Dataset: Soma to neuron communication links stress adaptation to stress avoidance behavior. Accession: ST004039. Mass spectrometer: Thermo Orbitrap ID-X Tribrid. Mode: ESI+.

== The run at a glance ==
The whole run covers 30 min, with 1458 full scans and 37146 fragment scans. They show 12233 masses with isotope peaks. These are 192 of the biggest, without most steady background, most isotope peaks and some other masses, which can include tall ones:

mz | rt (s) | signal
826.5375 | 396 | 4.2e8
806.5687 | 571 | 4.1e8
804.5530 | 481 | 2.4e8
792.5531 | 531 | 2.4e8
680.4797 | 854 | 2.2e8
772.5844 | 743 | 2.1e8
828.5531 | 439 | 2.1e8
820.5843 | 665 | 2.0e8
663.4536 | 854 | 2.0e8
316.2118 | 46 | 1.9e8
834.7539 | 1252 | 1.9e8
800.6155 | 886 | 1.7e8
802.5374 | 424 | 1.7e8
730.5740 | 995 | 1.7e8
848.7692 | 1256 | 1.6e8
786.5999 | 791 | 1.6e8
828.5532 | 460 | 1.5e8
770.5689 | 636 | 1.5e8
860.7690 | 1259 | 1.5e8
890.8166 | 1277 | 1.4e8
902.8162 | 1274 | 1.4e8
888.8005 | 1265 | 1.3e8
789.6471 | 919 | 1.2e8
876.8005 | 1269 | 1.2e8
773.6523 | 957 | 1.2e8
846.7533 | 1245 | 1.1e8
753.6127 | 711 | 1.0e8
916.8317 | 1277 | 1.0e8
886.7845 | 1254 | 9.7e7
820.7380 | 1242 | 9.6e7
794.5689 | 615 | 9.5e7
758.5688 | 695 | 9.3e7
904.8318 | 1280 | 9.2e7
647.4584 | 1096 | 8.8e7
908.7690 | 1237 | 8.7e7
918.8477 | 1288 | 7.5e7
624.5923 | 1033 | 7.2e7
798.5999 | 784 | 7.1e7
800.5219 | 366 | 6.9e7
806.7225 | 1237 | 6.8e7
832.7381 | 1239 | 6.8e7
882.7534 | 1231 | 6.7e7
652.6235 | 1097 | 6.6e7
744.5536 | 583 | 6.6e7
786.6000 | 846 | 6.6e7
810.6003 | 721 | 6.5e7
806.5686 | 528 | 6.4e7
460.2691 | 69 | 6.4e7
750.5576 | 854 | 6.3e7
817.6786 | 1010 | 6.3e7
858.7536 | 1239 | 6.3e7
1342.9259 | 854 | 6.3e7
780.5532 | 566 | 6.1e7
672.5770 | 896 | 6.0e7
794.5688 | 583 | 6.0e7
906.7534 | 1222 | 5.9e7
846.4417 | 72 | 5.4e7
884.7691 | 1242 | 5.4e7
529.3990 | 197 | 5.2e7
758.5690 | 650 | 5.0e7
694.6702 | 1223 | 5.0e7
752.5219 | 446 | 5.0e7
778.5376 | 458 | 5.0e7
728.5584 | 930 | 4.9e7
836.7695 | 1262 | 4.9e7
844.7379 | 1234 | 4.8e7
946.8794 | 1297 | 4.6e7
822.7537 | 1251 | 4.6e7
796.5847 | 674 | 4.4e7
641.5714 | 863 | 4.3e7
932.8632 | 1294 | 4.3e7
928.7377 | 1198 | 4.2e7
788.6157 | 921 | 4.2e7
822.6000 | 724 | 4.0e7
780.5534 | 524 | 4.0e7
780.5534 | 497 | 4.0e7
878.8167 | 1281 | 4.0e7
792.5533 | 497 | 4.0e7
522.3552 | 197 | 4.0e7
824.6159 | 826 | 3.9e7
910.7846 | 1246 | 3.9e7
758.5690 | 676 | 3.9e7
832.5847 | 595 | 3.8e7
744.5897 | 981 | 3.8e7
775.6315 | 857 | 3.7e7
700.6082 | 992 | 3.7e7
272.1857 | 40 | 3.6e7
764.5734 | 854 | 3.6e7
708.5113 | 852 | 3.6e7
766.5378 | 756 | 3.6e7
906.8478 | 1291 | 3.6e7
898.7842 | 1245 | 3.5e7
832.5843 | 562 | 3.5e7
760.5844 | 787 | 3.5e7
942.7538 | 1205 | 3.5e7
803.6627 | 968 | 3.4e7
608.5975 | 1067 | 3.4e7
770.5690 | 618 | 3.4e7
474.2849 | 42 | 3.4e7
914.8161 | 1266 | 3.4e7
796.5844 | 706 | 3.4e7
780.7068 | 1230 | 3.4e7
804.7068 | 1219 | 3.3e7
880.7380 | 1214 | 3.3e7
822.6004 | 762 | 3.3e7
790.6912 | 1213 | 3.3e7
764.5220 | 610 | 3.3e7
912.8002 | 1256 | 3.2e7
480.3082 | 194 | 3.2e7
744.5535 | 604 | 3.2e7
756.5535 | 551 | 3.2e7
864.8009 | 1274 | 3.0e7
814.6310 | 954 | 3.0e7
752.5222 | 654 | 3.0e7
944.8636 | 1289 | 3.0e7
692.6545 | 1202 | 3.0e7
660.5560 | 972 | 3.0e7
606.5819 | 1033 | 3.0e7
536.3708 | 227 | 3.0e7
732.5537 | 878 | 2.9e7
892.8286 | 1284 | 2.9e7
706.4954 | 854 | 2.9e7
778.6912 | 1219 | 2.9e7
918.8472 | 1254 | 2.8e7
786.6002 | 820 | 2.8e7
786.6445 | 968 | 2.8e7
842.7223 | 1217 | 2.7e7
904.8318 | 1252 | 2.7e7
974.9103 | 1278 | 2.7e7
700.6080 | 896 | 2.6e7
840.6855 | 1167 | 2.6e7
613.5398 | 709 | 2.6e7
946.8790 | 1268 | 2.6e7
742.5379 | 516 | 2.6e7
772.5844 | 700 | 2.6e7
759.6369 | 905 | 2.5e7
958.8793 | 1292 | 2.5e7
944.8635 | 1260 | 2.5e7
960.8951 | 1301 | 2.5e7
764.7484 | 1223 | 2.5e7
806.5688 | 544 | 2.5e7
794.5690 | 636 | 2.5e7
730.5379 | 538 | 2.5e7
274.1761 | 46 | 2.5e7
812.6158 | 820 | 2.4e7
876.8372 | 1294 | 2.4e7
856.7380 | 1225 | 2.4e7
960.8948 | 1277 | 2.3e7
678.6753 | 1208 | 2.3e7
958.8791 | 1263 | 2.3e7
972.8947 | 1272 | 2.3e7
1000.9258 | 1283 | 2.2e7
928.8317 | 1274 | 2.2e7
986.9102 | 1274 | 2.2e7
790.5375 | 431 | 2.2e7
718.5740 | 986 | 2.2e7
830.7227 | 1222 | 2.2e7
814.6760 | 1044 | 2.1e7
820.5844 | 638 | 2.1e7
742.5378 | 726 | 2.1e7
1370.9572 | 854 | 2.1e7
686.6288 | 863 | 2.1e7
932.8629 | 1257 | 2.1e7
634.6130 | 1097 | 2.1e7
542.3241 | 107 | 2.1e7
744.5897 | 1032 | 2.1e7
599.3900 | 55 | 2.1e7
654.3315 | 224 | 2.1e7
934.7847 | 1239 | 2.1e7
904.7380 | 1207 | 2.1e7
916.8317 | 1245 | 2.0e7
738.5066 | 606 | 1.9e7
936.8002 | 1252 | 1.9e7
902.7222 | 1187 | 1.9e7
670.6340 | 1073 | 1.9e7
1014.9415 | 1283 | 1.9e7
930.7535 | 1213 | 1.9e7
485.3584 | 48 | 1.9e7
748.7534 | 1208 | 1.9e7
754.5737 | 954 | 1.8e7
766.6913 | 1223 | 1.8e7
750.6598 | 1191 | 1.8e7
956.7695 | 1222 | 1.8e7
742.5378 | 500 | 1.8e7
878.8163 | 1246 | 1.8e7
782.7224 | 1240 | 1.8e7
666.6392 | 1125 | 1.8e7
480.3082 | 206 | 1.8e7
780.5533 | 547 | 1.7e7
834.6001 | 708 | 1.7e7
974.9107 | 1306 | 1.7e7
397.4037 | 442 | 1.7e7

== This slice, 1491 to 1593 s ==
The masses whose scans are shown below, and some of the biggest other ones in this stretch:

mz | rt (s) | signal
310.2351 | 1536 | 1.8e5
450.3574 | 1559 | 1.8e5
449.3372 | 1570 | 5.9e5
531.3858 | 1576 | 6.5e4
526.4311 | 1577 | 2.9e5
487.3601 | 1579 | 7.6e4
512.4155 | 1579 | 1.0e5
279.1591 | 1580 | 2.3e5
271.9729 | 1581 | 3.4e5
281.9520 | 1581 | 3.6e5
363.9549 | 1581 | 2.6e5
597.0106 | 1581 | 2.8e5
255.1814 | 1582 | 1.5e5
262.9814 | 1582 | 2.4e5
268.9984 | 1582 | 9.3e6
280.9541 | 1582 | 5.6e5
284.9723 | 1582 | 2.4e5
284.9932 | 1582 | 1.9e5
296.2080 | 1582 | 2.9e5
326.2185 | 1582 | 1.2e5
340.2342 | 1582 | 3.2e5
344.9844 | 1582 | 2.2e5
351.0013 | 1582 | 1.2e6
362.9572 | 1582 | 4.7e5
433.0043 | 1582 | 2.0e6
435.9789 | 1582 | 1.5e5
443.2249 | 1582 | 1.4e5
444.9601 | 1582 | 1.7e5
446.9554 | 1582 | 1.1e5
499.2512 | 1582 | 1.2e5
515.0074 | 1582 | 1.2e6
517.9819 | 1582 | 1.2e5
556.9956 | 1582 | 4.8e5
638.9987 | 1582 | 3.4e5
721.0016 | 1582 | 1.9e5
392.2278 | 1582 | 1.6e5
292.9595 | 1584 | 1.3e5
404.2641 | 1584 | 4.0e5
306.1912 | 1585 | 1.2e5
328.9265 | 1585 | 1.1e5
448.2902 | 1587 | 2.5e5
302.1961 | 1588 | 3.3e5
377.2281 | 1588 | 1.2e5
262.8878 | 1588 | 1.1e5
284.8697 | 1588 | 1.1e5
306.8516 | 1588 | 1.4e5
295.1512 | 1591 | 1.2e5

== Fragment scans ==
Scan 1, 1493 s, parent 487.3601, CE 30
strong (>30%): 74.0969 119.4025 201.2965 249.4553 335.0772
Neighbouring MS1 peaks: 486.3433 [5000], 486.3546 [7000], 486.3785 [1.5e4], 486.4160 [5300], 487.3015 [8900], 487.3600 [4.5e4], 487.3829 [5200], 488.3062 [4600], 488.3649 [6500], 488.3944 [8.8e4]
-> Ion formula C25H52NaO7+; adduct and structure open. This ion alone may not settle the call. Much of the strong signal is not assigned to this ion.

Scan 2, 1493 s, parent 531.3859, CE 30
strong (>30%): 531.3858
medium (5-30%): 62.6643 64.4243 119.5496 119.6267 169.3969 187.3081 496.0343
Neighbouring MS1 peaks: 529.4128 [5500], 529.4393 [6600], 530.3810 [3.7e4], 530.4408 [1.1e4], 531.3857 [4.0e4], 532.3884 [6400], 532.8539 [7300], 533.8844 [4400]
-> Ion formula C27H56NaO8+; adduct and structure open. This ion alone may not settle the call. Much of the strong signal is not assigned to this ion.

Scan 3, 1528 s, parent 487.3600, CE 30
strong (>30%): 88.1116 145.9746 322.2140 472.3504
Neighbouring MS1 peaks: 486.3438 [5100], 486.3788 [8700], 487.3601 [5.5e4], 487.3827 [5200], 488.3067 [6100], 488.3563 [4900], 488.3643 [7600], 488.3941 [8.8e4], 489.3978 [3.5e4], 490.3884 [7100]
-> Ion formula C25H52NaO7+; adduct and structure open. This ion alone may not settle the call. Much of the strong signal is not assigned to this ion.

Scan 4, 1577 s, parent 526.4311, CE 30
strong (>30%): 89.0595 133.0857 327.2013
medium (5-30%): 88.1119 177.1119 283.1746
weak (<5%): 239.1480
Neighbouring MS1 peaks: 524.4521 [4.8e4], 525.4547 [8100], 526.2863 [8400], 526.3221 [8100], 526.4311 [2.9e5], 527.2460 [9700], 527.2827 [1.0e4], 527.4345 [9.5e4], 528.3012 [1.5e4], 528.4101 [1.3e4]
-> C27H60NO8+; most likely C27H56O8 as [M+NH4]+. No structure assigned. Likely class: Organooxygen compounds.
Peak formulas, by exact mass:
239.1480 = C10H23O6+
283.1746 = C12H27O7+
327.2013 = C14H31O8+
Chance of each structure for C27H56O8 [M+NH4]+:
CCCCCCCCCCCCCOCCOCCOCCOCCOCCOCCOCCO (19%)
CCCCCCCCCCCC(C)OCCOCCOCCOCCOCCOCCOCCO (in silico) (10%)
something else (71%)

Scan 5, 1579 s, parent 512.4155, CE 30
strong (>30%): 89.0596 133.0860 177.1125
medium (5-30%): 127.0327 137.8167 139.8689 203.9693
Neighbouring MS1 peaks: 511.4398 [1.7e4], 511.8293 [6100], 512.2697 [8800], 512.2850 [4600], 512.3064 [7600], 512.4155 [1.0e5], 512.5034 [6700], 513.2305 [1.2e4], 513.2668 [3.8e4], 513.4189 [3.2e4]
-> C26H58NO8+; most likely C26H54O8 as [M+NH4]+. No structure assigned. Likely class: Organooxygen compounds.
Peak formulas, by exact mass:
89.0596 = C4H9O2+
133.0860 = C6H13O3+
177.1125 = C8H17O4+

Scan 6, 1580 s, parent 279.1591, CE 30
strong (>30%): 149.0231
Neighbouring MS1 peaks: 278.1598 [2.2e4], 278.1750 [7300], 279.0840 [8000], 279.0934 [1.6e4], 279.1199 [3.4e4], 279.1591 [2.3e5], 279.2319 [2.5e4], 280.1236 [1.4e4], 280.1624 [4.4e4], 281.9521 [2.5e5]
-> C16H23O4+; most likely C16H22O4 as [M+H]+. No structure assigned. Likely class: Benzene and substituted derivatives.
Peak formulas, by exact mass:
149.0231 = C8H5O3+
Chance of each structure for C16H22O4 [M+H]+:
2-O-pentan-2-yl 1-O-propyl benzene-1,2-dicarboxylate, CCCOC(=O)c1ccccc1C(=O)OC(C)CCC (4%)
Dibutyl phthalate, CCCCOC(=O)c1ccccc1C(=O)OCCCC (4%)
Diisobutyl phthalate, CC(C)COC(=O)c1ccccc1C(=O)OCC(C)C (3%)
something else (89%)

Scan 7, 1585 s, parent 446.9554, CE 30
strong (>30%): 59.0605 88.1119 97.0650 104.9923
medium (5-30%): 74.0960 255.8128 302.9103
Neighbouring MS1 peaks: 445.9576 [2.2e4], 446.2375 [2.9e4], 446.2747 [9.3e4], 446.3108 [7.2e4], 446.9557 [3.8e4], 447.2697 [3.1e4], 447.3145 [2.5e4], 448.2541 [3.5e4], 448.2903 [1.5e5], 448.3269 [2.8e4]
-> Small ions: 97.0650 C6H9O+, 88.1119 C5H14N+, 74.0960 C4H12N+, 59.0605 C2H7N2+. The spectrum may be mixed.

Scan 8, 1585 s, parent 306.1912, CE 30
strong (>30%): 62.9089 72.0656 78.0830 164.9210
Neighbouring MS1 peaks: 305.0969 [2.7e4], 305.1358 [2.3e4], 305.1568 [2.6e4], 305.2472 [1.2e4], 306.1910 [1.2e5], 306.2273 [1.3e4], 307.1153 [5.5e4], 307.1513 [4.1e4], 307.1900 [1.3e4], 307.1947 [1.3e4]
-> Ion formula probably C14H28NO6+. This ion alone may not settle the call. Much of the strong signal is not assigned to this ion.

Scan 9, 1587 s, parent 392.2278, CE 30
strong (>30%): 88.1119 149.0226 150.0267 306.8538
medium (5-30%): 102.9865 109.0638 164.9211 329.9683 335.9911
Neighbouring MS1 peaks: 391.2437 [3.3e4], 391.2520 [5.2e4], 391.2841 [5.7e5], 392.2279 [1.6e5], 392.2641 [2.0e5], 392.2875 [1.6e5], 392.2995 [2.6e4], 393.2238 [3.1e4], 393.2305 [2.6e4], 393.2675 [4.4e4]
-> Small ions: 149.0226 C8H5O3+, 88.1119 C5H14N+. The spectrum may be mixed.

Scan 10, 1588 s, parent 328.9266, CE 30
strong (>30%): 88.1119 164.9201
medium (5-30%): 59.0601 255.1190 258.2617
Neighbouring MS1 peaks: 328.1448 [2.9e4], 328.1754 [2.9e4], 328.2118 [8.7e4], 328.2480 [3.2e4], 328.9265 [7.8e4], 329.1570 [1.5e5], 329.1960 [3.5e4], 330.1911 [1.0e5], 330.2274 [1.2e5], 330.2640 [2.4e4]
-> Small ions: 88.1119 C5H14N+, 59.0601 C2H7N2+. The spectrum may be mixed.

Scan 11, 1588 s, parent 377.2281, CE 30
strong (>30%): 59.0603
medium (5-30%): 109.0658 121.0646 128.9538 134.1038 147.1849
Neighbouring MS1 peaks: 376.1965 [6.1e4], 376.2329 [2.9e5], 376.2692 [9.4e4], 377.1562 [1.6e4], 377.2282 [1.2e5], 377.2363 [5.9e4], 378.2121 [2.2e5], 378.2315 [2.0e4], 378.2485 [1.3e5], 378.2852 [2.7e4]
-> Small ions: 121.0646 C8H9O+, 59.0603 C2H7N2+. Ranked ion formulas (unconfirmed): C17H33N2O7+, score 0.20. The spectrum may be mixed.

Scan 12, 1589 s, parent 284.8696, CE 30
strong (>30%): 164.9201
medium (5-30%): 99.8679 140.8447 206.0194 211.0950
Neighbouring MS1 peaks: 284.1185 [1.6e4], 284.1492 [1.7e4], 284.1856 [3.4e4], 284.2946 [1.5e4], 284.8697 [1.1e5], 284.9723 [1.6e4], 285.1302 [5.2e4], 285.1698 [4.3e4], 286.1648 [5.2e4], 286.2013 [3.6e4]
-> Reads as inorganic or metal-containing ion. The spectrum may be mixed.

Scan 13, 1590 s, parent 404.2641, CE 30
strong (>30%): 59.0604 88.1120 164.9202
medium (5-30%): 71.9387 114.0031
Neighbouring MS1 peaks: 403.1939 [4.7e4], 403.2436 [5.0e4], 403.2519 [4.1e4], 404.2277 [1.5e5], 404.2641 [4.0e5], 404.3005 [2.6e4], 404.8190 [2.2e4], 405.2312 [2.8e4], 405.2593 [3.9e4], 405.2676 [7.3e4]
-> Ion formula probably C20H38NO7+. This ion alone may not settle the call. Much of the strong signal is not assigned to this ion.

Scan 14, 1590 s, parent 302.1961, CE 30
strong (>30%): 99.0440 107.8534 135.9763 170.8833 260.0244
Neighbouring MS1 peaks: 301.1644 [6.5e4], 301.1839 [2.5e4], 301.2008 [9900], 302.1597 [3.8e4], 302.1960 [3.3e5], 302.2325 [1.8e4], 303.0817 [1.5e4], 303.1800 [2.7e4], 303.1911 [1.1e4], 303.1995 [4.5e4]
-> Ion formula probably C15H28NO5+. This scan alone may not settle the call. Much of the strong signal is not assigned to this ion.

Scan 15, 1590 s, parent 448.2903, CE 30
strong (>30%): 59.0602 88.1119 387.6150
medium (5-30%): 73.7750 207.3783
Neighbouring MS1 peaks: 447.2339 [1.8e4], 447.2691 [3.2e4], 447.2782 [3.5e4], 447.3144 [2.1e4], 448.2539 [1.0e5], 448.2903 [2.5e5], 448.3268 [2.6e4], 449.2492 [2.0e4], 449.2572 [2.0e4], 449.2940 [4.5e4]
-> Ion formula C22H42NO8+; adduct and structure open. This scan alone may not settle the call. Much of the strong signal is not assigned to this ion.

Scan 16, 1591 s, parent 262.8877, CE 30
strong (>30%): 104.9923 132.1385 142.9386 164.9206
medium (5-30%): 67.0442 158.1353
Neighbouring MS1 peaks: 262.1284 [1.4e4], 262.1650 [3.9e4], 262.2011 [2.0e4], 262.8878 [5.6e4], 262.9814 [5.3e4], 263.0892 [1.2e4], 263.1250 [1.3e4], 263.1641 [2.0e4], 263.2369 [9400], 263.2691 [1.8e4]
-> Reads as inorganic or metal-containing ion. The spectrum may be mixed.

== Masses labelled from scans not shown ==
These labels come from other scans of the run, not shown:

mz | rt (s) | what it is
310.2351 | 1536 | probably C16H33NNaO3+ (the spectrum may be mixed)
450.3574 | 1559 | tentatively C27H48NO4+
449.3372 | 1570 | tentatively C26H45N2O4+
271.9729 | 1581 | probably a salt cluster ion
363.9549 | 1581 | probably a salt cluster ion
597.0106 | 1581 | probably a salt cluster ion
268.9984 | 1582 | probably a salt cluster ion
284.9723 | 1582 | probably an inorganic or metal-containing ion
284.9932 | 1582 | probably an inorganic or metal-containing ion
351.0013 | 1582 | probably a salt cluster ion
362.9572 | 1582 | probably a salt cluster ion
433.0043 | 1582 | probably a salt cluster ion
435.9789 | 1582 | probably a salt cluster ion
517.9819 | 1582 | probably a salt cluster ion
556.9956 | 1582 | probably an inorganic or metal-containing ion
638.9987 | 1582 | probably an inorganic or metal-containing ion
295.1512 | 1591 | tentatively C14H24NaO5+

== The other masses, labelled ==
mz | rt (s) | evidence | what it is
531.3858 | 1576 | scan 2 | probably C27H56NaO8+ (the spectrum may be mixed)
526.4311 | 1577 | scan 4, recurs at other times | probably C27H56O8 [M+NH4]+ (perhaps background, or a peak's tail)
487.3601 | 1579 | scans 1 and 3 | probably C25H52NaO7+ (the spectrum may be mixed)
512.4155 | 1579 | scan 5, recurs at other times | probably C26H54O8 [M+NH4]+ (perhaps background, or a peak's tail)
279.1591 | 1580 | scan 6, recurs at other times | probably C16H22O4 [M+H]+ (perhaps background, or a peak's tail)
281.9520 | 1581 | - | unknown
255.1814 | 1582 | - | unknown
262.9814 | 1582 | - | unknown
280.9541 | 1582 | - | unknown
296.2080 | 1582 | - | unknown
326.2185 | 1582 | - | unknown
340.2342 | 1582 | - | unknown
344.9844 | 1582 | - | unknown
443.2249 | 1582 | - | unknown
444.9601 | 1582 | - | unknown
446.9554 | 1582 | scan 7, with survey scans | probably an isotope peak of 444.9601
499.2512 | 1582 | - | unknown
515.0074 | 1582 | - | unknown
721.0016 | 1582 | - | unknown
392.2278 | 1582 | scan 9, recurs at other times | unknown (perhaps background, or a peak's tail)
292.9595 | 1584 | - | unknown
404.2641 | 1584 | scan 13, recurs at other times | tentatively C20H38NO7+ (the spectrum may be mixed) (perhaps background, or a peak's tail)
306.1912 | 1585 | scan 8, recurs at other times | tentatively C14H28NO6+ (the spectrum may be mixed) (perhaps background, or a peak's tail)
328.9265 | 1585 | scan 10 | unknown
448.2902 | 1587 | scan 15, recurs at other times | probably C22H42NO8+ (the spectrum may be mixed) (perhaps background, or a peak's tail)
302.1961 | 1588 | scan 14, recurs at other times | tentatively C15H28NO5+ (the spectrum may be mixed) (perhaps background, or a peak's tail)
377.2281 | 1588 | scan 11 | unknown
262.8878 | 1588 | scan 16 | probably an inorganic or metal-containing ion
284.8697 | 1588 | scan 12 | probably an inorganic or metal-containing ion
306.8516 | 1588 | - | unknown